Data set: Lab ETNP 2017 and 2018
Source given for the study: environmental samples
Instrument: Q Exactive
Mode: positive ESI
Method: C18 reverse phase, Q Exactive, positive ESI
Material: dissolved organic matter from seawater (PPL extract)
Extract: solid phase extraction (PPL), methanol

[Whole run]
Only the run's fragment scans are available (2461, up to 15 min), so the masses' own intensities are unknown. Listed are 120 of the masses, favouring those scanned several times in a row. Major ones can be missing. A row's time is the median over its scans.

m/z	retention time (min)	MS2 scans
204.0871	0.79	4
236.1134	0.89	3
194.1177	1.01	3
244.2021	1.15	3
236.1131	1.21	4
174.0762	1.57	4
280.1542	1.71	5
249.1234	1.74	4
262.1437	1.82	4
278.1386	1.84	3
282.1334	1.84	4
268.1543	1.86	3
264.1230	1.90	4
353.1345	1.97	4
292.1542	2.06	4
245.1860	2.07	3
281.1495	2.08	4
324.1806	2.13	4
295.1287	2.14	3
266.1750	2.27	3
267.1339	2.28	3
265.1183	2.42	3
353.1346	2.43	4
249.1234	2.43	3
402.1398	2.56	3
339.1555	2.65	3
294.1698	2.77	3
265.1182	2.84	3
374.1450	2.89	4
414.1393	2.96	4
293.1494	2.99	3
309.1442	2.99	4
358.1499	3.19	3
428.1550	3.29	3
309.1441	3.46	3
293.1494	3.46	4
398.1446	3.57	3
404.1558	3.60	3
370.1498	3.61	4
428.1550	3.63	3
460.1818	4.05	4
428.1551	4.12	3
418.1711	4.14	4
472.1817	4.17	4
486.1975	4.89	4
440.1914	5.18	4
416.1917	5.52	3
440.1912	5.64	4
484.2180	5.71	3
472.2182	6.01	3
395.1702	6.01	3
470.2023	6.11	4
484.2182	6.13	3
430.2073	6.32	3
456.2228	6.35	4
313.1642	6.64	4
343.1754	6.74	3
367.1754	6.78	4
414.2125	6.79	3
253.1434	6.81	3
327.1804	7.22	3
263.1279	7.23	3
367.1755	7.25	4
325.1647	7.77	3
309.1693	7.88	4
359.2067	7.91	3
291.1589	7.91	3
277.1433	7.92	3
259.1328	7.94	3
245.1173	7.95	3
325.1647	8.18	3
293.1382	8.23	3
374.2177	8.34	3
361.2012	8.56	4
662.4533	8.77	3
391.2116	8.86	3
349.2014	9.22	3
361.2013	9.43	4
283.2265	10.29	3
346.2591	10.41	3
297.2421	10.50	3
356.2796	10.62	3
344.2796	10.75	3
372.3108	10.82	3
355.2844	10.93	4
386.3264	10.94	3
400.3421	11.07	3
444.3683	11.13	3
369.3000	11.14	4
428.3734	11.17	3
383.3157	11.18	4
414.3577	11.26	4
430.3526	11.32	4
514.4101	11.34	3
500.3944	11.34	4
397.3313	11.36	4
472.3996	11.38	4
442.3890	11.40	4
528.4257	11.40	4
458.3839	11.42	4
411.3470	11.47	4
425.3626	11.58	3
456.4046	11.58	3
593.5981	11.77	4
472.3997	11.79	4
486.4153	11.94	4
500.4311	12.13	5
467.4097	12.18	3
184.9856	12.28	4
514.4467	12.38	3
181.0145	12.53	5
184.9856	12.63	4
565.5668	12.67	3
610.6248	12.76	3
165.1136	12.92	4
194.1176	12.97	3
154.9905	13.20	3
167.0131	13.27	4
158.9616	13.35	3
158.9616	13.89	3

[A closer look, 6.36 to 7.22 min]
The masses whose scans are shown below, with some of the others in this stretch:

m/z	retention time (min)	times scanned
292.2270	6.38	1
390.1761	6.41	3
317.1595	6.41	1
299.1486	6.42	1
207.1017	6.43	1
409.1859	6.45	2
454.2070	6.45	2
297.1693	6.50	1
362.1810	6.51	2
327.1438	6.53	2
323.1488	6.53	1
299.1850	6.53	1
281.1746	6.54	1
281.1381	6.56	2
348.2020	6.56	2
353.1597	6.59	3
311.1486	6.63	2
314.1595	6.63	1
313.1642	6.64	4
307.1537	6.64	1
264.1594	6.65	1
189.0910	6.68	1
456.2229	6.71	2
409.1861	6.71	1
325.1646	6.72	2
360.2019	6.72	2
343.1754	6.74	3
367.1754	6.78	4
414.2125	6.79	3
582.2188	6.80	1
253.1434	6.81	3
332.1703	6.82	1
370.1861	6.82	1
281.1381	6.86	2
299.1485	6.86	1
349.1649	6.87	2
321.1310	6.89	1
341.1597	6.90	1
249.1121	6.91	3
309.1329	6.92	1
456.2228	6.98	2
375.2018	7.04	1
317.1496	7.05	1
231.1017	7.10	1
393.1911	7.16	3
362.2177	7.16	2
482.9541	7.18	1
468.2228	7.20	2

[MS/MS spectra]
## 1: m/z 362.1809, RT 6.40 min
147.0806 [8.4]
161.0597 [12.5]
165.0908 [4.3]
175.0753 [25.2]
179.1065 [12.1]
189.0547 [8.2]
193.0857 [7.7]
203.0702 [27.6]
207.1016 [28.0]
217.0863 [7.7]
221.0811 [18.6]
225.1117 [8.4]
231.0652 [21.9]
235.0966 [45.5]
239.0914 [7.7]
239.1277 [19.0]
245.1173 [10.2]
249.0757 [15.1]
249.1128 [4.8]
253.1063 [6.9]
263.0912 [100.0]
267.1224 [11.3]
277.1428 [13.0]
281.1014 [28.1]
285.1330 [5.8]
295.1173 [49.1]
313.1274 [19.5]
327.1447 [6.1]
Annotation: Tentatively COC(=O)CC1C2C(OC)OCC2(C)C(C)(C(=O)OC)C1C(=O)O or a related isomer (C16H24O8, [M+NH4]+). Likely class: Carboxylic acids and derivatives.
Assigned peaks: 147.0806 C10H11O+; 161.0597 C10H9O2+; 165.0908 C10H13O2+; 175.0753 C11H11O2+; 179.1065 C11H15O2+; 189.0547 C11H9O3+; 193.0857 C11H13O3+; 217.0863 C13H13O3+; 225.1117 C12H17O4+; 231.0652 C13H11O4+; 235.0966 C13H15O4+; 239.1277 C13H19O4+; 245.1173 C15H17O3+; 249.0757 C13H13O5+; 249.1128 C14H17O4+; 253.1063 C13H17O5+; 263.0912 C14H15O5+; 267.1224 C14H19O5+; 281.1014 C14H17O6+; 285.1330 C14H21O6+; 295.1173 C15H19O6+; 313.1274 C15H21O7+; 327.1447 C16H23O7+

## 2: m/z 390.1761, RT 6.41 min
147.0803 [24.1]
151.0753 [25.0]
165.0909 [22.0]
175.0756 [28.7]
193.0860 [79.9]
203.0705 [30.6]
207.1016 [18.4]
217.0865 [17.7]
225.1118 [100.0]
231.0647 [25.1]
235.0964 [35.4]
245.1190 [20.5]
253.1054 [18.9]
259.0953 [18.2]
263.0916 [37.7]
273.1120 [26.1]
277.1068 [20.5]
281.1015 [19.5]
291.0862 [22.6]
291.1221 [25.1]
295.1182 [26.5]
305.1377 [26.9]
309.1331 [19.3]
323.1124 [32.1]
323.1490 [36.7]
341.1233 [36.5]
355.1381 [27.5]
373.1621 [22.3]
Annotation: Ion C17H28NO9+, likely [M+NH4]+ of C17H24O9; structure open.
Assigned peaks: 147.0803 C10H11O+; 151.0753 C9H11O2+; 165.0909 C10H13O2+; 175.0756 C11H11O2+; 193.0860 C11H13O3+; 203.0705 C12H11O3+; 207.1016 C12H15O3+; 225.1118 C12H17O4+; 263.0916 C14H15O5+; 273.1120 C16H17O4+; 277.1068 C15H17O5+; 281.1015 C14H17O6+; 291.0862 C15H15O6+; 291.1221 C16H19O5+; 295.1182 C15H19O6+; 309.1331 C16H21O6+; 323.1124 C16H19O7+; 341.1233 C16H21O8+; 355.1381 C17H23O8+

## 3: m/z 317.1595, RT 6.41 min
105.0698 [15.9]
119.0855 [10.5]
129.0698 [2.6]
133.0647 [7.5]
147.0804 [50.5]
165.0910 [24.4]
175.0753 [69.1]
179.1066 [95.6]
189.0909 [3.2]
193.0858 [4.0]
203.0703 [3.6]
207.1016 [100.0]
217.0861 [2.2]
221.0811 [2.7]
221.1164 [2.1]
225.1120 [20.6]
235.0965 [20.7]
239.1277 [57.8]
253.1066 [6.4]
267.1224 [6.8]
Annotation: Ion C15H25O7+, likely [M+H]+ of C15H24O7; structure open.
Assigned peaks: 105.0698 C8H9+; 119.0855 C9H11+; 133.0647 C9H9O+; 147.0804 C10H11O+; 165.0910 C10H13O2+; 179.1066 C11H15O2+; 207.1016 C12H15O3+; 225.1120 C12H17O4+; 235.0965 C13H15O4+; 239.1277 C13H19O4+; 253.1066 C13H17O5+; 267.1224 C14H19O5+

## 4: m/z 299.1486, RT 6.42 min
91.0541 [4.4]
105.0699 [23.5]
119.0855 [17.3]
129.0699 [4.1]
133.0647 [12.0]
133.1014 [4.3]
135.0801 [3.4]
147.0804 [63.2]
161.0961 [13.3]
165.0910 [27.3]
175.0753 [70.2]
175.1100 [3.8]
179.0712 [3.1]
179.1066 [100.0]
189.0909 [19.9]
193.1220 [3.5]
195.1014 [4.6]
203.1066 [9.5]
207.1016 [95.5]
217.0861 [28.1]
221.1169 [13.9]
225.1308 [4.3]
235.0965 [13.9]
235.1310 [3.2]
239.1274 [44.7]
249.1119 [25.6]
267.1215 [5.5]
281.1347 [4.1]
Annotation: Comes out with scan 3, and the two masses fit one molecule, C15H24O7, as [M+H]+ there and [M+H-H2O]+ here. That would make the ion C15H23O6+.
Assigned peaks: 91.0541 C7H7+; 105.0699 C8H9+; 119.0855 C9H11+; 129.0699 C10H9+; 133.0647 C9H9O+; 133.1014 C10H13+; 147.0804 C10H11O+; 161.0961 C11H13O+; 165.0910 C10H13O2+; 179.1066 C11H15O2+; 189.0909 C12H13O2+; 195.1014 C11H15O3+; 203.1066 C13H15O2+; 207.1016 C12H15O3+; 217.0861 C13H13O3+; 221.1169 C13H17O3+; 235.0965 C13H15O4+; 239.1274 C13H19O4+; 249.1119 C14H17O4+

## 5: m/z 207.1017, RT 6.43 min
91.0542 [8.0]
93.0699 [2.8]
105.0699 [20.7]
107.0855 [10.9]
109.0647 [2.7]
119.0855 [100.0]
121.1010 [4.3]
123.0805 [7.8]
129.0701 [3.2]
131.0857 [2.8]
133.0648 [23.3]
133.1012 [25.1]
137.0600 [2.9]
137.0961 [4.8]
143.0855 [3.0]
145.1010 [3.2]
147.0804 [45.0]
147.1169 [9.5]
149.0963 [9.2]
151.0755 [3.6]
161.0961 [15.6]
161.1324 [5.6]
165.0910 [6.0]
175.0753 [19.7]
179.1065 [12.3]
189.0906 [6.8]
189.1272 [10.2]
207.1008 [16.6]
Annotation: Ion formula C12H15O3+; adduct and structure open.
Assigned peaks: 91.0542 C7H7+; 105.0699 C8H9+; 107.0855 C8H11+; 119.0855 C9H11+; 121.1010 C9H13+; 123.0805 C8H11O+; 133.0648 C9H9O+; 133.1012 C10H13+; 137.0961 C9H13O+; 147.0804 C10H11O+; 149.0963 C10H13O+; 161.0961 C11H13O+; 165.0910 C10H13O2+; 175.0753 C11H11O2+; 179.1065 C11H15O2+; 189.0906 C12H13O2+; 207.1008 precursor

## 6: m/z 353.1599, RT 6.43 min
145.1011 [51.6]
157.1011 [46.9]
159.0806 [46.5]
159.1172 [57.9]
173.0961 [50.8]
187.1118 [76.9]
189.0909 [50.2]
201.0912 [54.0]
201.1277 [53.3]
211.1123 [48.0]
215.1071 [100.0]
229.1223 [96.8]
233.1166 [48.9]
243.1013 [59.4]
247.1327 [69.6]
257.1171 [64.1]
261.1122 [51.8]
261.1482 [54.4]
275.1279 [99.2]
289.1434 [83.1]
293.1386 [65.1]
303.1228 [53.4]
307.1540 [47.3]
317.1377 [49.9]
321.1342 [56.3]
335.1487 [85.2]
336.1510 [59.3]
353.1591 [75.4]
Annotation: Ion C18H25O7+, likely [M+H]+ of C18H24O7; structure open.
Assigned peaks: 145.1011 C11H13+; 157.1011 C12H13+; 159.0806 C11H11O+; 159.1172 C12H15+; 173.0961 C12H13O+; 187.1118 C13H15O+; 189.0909 C12H13O2+; 201.0912 C13H13O2+; 201.1277 C14H17O+; 211.1123 C15H15O+; 215.1071 C14H15O2+; 229.1223 C15H17O2+; 233.1166 C14H17O3+; 243.1013 C15H15O3+; 247.1327 C15H19O3+; 257.1171 C16H17O3+; 261.1122 C15H17O4+; 261.1482 C16H21O3+; 275.1279 C16H19O4+; 289.1434 C17H21O4+; 293.1386 C16H21O5+; 303.1228 C17H19O5+; 307.1540 C17H23O5+; 317.1377 C18H21O5+; 321.1342 C17H21O6+; 335.1487 C18H23O6+; 353.1591 precursor

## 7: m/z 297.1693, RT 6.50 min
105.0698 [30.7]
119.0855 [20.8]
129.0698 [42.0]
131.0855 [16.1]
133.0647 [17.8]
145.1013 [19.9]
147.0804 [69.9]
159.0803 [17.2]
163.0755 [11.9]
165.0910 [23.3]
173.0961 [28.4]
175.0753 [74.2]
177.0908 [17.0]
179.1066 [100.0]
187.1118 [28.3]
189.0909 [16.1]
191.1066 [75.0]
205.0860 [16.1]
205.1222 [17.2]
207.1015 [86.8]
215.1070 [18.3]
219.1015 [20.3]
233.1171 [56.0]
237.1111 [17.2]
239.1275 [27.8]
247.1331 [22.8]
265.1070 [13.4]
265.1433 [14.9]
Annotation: Best ion formula, uncertain: C16H25O5+.
Assigned peaks: 105.0698 C8H9+; 119.0855 C9H11+; 129.0698 C10H9+; 131.0855 C10H11+; 133.0647 C9H9O+; 145.1013 C11H13+; 147.0804 C10H11O+; 159.0803 C11H11O+; 163.0755 C10H11O2+; 165.0910 C10H13O2+; 177.0908 C11H13O2+; 179.1066 C11H15O2+; 187.1118 C13H15O+; 191.1066 C12H15O2+; 205.1222 C13H17O2+; 207.1015 C12H15O3+; 215.1070 C14H15O2+; 219.1015 C13H15O3+; 233.1171 C14H17O3+; 239.1275 C13H19O4+; 247.1331 C15H19O3+; 265.1433 C15H21O4+

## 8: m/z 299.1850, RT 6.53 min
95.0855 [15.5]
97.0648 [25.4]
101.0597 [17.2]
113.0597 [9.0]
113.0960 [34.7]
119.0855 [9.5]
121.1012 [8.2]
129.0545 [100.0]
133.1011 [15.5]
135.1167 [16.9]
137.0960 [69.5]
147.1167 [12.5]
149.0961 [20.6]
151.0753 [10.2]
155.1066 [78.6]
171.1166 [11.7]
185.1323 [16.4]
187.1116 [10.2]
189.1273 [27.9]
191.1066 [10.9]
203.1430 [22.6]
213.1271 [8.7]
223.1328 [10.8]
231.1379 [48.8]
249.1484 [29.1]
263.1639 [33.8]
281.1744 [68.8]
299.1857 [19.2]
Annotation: Ion formula C16H27O5+; adduct and structure open.
Assigned peaks: 95.0855 C7H11+; 97.0648 C6H9O+; 101.0597 C5H9O2+; 113.0597 C6H9O2+; 113.0960 C7H13O+; 119.0855 C9H11+; 121.1012 C9H13+; 129.0545 C6H9O3+; 133.1011 C10H13+; 135.1167 C10H15+; 137.0960 C9H13O+; 147.1167 C11H15+; 149.0961 C10H13O+; 151.0753 C9H11O2+; 155.1066 C9H15O2+; 171.1166 C13H15+; 185.1323 C14H17+; 187.1116 C13H15O+; 189.1273 C13H17O+; 203.1430 C14H19O+; 213.1271 C15H17O+; 223.1328 C13H19O3+; 231.1379 C15H19O2+; 249.1484 C15H21O3+; 263.1639 C16H23O3+; 281.1744 C16H25O4+; 299.1857 precursor

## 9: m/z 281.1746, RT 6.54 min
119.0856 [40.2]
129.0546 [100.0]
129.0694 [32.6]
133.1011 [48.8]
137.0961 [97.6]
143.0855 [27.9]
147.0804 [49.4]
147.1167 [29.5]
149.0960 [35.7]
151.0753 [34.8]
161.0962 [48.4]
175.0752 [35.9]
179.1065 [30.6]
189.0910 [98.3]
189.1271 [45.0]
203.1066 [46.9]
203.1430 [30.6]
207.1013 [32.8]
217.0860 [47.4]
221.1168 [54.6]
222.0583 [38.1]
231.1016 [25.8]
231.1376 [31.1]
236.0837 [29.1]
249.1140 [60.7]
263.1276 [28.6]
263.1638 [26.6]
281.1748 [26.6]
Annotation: Best ion formula, uncertain: C16H25O4+.
Assigned peaks: 119.0856 C9H11+; 129.0546 C6H9O3+; 129.0694 C10H9+; 133.1011 C10H13+; 137.0961 C9H13O+; 143.0855 C11H11+; 147.0804 C10H11O+; 147.1167 C11H15+; 149.0960 C10H13O+; 151.0753 C9H11O2+; 161.0962 C11H13O+; 179.1065 C11H15O2+; 189.1271 C13H17O+; 203.1066 C13H15O2+; 203.1430 C14H19O+; 207.1013 C12H15O3+; 221.1168 C13H17O3+; 231.1376 C15H19O2+; 263.1638 C16H23O3+; 281.1748 precursor

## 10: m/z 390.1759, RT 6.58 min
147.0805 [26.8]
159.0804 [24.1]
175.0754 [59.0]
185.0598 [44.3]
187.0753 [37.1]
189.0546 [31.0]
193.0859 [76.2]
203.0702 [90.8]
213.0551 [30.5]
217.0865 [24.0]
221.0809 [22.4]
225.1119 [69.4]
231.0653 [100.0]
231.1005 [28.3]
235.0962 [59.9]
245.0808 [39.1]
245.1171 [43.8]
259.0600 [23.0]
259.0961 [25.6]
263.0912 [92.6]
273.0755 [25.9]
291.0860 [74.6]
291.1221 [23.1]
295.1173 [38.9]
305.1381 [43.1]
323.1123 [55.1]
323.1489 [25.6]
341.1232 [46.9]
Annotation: Ion C17H28NO9+, likely [M+NH4]+ of C17H24O9; structure open.
Assigned peaks: 147.0805 C10H11O+; 159.0804 C11H11O+; 175.0754 C11H11O2+; 185.0598 C12H9O2+; 187.0753 C12H11O2+; 189.0546 C11H9O3+; 193.0859 C11H13O3+; 203.0702 C12H11O3+; 213.0551 C13H9O3+; 225.1119 C12H17O4+; 245.0808 C14H13O4+; 245.1171 C15H17O3+; 259.0600 C14H11O5+; 259.0961 C15H15O4+; 263.0912 C14H15O5+; 273.0755 C15H13O5+; 291.0860 C15H15O6+; 291.1221 C16H19O5+; 295.1173 C15H19O6+; 323.1123 C16H19O7+; 341.1232 C16H21O8+

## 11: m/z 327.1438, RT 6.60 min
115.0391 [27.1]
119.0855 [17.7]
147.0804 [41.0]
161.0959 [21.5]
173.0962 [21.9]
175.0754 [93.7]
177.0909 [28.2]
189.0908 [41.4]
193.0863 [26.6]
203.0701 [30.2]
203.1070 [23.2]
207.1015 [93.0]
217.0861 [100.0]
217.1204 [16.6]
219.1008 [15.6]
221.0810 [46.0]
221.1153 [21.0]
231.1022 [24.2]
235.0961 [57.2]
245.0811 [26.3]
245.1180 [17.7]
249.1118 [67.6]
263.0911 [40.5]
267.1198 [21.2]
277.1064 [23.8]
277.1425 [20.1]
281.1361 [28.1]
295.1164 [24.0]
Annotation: This mass peaks at the same time as that of scan 1, and the two masses fit one molecule, C16H24O8, as [M+NH4]+ there and [M+H-H2O]+ here. So this ion is probably C16H23O7+.
Assigned peaks: 115.0391 C5H7O3+; 119.0855 C9H11+; 147.0804 C10H11O+; 161.0959 C11H13O+; 173.0962 C12H13O+; 175.0754 C11H11O2+; 177.0909 C11H13O2+; 189.0908 C12H13O2+; 193.0863 C11H13O3+; 203.1070 C13H15O2+; 207.1015 C12H15O3+; 217.0861 C13H13O3+; 219.1008 C13H15O3+; 221.0810 C12H13O4+; 231.1022 C14H15O3+; 235.0961 C13H15O4+; 245.0811 C14H13O4+; 245.1180 C15H17O3+; 249.1118 C14H17O4+; 263.0911 C14H15O5+; 277.1064 C15H17O5+; 295.1164 C15H19O6+

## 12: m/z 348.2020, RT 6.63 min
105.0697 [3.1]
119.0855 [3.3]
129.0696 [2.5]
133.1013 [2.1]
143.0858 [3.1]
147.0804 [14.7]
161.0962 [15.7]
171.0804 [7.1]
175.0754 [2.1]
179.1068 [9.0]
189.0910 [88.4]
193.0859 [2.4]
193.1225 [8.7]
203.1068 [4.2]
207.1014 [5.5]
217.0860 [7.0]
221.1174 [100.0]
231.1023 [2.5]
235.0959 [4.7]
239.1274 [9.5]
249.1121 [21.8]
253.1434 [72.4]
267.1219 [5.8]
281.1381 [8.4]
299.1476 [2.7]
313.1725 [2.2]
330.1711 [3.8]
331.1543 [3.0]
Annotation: Ion C16H30NO7+, likely [M+NH4]+ of C16H26O7; structure open.
Assigned peaks: 147.0804 C10H11O+; 161.0962 C11H13O+; 171.0804 C12H11O+; 179.1068 C11H15O2+; 189.0910 C12H13O2+; 203.1068 C13H15O2+; 217.0860 C13H13O3+; 221.1174 C13H17O3+; 235.0959 C13H15O4+; 239.1274 C13H19O4+; 249.1121 C14H17O4+; 253.1434 C14H21O4+; 267.1219 C14H19O5+; 281.1381 C15H21O5+

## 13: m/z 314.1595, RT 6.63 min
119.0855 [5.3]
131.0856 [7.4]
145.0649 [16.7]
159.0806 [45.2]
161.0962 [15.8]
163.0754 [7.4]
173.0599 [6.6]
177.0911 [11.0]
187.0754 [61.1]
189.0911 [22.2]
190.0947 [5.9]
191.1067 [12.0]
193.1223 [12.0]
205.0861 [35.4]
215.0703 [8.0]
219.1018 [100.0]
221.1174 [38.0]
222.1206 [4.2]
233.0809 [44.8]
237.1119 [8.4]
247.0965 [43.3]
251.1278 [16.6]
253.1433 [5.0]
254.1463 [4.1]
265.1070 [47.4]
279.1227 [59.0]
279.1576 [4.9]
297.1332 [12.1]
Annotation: Ion formula C15H24NO6+; adduct and structure open.
Assigned peaks: 119.0855 C9H11+; 131.0856 C10H11+; 145.0649 C10H9O+; 159.0806 C11H11O+; 161.0962 C11H13O+; 163.0754 C10H11O2+; 177.0911 C11H13O2+; 187.0754 C12H11O2+; 189.0911 C12H13O2+; 191.1067 C12H15O2+; 193.1223 C12H17O2+; 205.0861 C12H13O3+; 215.0703 C13H11O3+; 219.1018 C13H15O3+; 221.1174 C13H17O3+; 233.0809 C13H13O4+; 237.1119 C13H17O4+; 247.0965 C14H15O4+; 251.1278 C14H19O4+; 253.1433 C14H21O4+; 265.1070 C14H17O5+; 279.1227 C15H19O5+; 297.1332 C15H21O6+

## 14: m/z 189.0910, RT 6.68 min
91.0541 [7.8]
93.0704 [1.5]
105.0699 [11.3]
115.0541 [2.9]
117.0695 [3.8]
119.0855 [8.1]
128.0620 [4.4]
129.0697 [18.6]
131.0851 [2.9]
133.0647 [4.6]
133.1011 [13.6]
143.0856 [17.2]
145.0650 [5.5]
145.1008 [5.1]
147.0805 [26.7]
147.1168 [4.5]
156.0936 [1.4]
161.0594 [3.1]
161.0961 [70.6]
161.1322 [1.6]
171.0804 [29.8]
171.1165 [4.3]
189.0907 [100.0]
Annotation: Ion formula C12H13O2+; adduct and structure open.
Assigned peaks: 91.0541 C7H7+; 105.0699 C8H9+; 115.0541 C9H7+; 117.0695 C9H9+; 119.0855 C9H11+; 129.0697 C10H9+; 131.0851 C10H11+; 133.0647 C9H9O+; 133.1011 C10H13+; 143.0856 C11H11+; 145.0650 C10H9O+; 145.1008 C11H13+; 147.0805 C10H11O+; 161.0594 C10H9O2+; 161.0961 C11H13O+; 171.0804 C12H11O+; 189.0907 precursor

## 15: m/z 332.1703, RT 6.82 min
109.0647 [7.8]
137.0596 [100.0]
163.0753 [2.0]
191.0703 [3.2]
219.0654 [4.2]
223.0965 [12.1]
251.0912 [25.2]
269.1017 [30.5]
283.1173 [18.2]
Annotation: Ion C15H26NO7+, likely [M+NH4]+ of C15H22O7; structure open.
Assigned peaks: 109.0647 C7H9O+; 137.0596 C8H9O2+; 219.0654 C12H11O4+; 223.0965 C12H15O4+; 251.0912 C13H15O5+; 269.1017 C13H17O6+; 283.1173 C14H19O6+

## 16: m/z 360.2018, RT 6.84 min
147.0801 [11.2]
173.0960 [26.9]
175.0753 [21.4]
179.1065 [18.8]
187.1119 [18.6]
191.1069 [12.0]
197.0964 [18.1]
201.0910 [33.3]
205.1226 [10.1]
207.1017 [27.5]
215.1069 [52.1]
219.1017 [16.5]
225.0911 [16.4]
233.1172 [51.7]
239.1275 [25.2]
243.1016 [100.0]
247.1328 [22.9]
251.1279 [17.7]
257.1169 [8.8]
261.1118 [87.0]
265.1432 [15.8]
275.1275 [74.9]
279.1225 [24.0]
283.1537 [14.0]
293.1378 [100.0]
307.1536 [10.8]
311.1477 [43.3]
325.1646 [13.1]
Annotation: Ion C17H30NO7+, likely [M+NH4]+ of C17H26O7; structure open.
Assigned peaks: 147.0801 C10H11O+; 173.0960 C12H13O+; 175.0753 C11H11O2+; 179.1065 C11H15O2+; 187.1119 C13H15O+; 191.1069 C12H15O2+; 197.0964 C14H13O+; 215.1069 C14H15O2+; 233.1172 C14H17O3+; 239.1275 C13H19O4+; 243.1016 C15H15O3+; 247.1328 C15H19O3+; 251.1279 C14H19O4+; 257.1169 C16H17O3+; 261.1118 C15H17O4+; 265.1432 C15H21O4+; 275.1275 C16H19O4+; 279.1225 C15H19O5+; 283.1537 C15H23O5+; 293.1378 C16H21O5+; 307.1536 C17H23O5+; 311.1477 C16H23O6+; 325.1646 C17H25O6+

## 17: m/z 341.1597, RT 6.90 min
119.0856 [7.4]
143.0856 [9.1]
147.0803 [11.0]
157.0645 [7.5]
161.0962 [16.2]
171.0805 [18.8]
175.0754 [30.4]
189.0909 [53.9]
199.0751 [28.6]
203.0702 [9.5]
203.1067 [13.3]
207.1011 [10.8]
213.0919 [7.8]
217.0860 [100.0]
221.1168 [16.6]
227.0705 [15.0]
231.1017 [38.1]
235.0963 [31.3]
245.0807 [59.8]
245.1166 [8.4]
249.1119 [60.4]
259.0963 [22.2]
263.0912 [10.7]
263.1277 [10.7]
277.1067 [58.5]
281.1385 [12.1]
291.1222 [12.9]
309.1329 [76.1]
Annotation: Ion C17H25O7+, likely [M+H]+ of C17H24O7; structure open.
Assigned peaks: 119.0856 C9H11+; 143.0856 C11H11+; 147.0803 C10H11O+; 157.0645 C11H9O+; 161.0962 C11H13O+; 171.0805 C12H11O+; 175.0754 C11H11O2+; 189.0909 C12H13O2+; 203.1067 C13H15O2+; 207.1011 C12H15O3+; 213.0919 C14H13O2+; 221.1168 C13H17O3+; 227.0705 C14H11O3+; 231.1017 C14H15O3+; 235.0963 C13H15O4+; 245.0807 C14H13O4+; 245.1166 C15H17O3+; 249.1119 C14H17O4+; 259.0963 C15H15O4+; 263.0912 C14H15O5+; 263.1277 C15H19O4+; 277.1067 C15H17O5+; 281.1385 C15H21O5+; 291.1222 C16H19O5+; 309.1329 C16H21O6+

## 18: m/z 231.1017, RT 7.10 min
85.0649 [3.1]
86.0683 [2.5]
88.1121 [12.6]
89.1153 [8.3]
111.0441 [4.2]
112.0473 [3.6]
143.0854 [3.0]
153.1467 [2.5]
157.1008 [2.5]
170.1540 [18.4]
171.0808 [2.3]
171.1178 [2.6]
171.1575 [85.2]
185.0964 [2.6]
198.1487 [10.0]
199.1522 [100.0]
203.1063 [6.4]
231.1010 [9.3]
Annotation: Best ion formula, uncertain: C14H15O3+. Some main peaks are unassigned, so the spectrum may be mixed.

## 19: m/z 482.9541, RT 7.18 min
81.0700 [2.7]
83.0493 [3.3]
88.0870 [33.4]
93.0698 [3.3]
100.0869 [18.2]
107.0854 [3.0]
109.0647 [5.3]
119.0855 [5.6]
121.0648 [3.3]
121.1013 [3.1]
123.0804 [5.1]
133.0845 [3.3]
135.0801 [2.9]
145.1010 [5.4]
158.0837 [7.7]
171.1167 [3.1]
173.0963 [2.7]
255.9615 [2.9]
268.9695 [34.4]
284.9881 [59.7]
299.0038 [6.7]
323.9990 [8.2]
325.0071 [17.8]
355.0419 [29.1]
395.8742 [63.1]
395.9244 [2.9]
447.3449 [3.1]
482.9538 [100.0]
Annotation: Fragments with one fitting formula: 145.1010 C11H13+, 123.0804 C8H11O+, 121.0648 C8H9O+, 119.0855 C9H11+, 109.0647 C7H9O+, 100.0869 C4H10N3+, 93.0698 C7H9+, 88.0870 C3H10N3+, 83.0493 C5H7O+. Formula candidates: C10H14KN4O10P2S+ 0.16.

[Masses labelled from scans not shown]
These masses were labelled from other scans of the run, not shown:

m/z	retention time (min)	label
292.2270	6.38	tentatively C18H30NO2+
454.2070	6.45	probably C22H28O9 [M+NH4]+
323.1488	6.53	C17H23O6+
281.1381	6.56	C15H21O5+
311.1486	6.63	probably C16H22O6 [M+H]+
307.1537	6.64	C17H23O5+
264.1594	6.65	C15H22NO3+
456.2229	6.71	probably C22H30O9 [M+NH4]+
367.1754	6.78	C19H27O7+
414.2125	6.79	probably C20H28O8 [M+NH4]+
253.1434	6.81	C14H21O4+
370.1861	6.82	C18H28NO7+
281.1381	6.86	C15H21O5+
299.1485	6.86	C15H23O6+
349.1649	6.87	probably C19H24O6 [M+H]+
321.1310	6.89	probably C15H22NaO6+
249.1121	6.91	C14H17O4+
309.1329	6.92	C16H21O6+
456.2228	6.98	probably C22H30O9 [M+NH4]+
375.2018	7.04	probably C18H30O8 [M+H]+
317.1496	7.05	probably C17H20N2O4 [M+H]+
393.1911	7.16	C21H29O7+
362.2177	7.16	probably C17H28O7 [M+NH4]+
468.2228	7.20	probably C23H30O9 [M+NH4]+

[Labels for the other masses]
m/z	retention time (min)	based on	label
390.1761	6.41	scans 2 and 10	probably C17H24O9 [M+NH4]+
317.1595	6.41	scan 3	probably C15H24O7 [M+H]+
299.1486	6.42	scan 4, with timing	probably [M+H-H2O]+ of the molecule that gives 317.1595 (C15H24O7)
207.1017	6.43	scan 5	C12H15O3+
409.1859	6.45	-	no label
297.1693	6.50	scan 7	tentatively C16H25O5+
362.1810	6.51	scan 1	tentatively COC(=O)CC1C2C(OC)OCC2(C)C(C)(C(=O)OC)C1C(=O)O or an isomer, C16H24O8 [M+NH4]+
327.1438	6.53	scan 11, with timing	probably [M+H-H2O]+ of the molecule that gives 362.1810 (C16H24O8)
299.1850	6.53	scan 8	C16H27O5+
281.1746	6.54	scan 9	tentatively C16H25O4+
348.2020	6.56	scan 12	probably C16H26O7 [M+NH4]+
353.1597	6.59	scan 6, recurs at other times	probably C18H24O7 [M+H]+ (perhaps background, or a peak's tail)
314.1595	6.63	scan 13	C15H24NO6+
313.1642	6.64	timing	probably [M+H-H2O]+ of the molecule that gives 348.2020 (C16H26O7)
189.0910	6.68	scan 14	C12H13O2+
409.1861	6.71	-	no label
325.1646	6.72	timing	probably [M+H-H2O]+ of the molecule that gives 360.2019 (C17H26O7)
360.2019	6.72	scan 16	probably C17H26O7 [M+NH4]+
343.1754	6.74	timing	probably [M+H]+ of the molecule that gives 360.2019 (C17H26O7)
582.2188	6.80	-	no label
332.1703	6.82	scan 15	probably C15H22O7 [M+NH4]+
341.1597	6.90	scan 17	probably C17H24O7 [M+H]+
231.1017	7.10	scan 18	tentatively C14H15O3+ (the spectrum may be mixed)
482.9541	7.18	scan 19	no label

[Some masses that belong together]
- At 6.41 min, 2 masses probably come from one molecule, C15H24O7: 317.1595 [M+H]+ and 299.1486 [M+H-H2O]+.
- At 6.51 min, 2 masses probably come from one molecule, tentatively COC(=O)CC1C2C(OC)OCC2(C)C(C)(C(=O)OC)C1C(=O)O or an isomer (C16H24O8): 362.1810 [M+NH4]+ and 327.1438 [M+H-H2O]+.
- At 6.56 min, 2 masses probably come from one molecule, C16H26O7: 348.2020 [M+NH4]+ and 313.1642 [M+H-H2O]+.
- At 6.72 min, 3 masses probably come from one molecule, C17H26O7: 360.2019 [M+NH4]+, 343.1754 [M+H]+ and 325.1646 [M+H-H2O]+.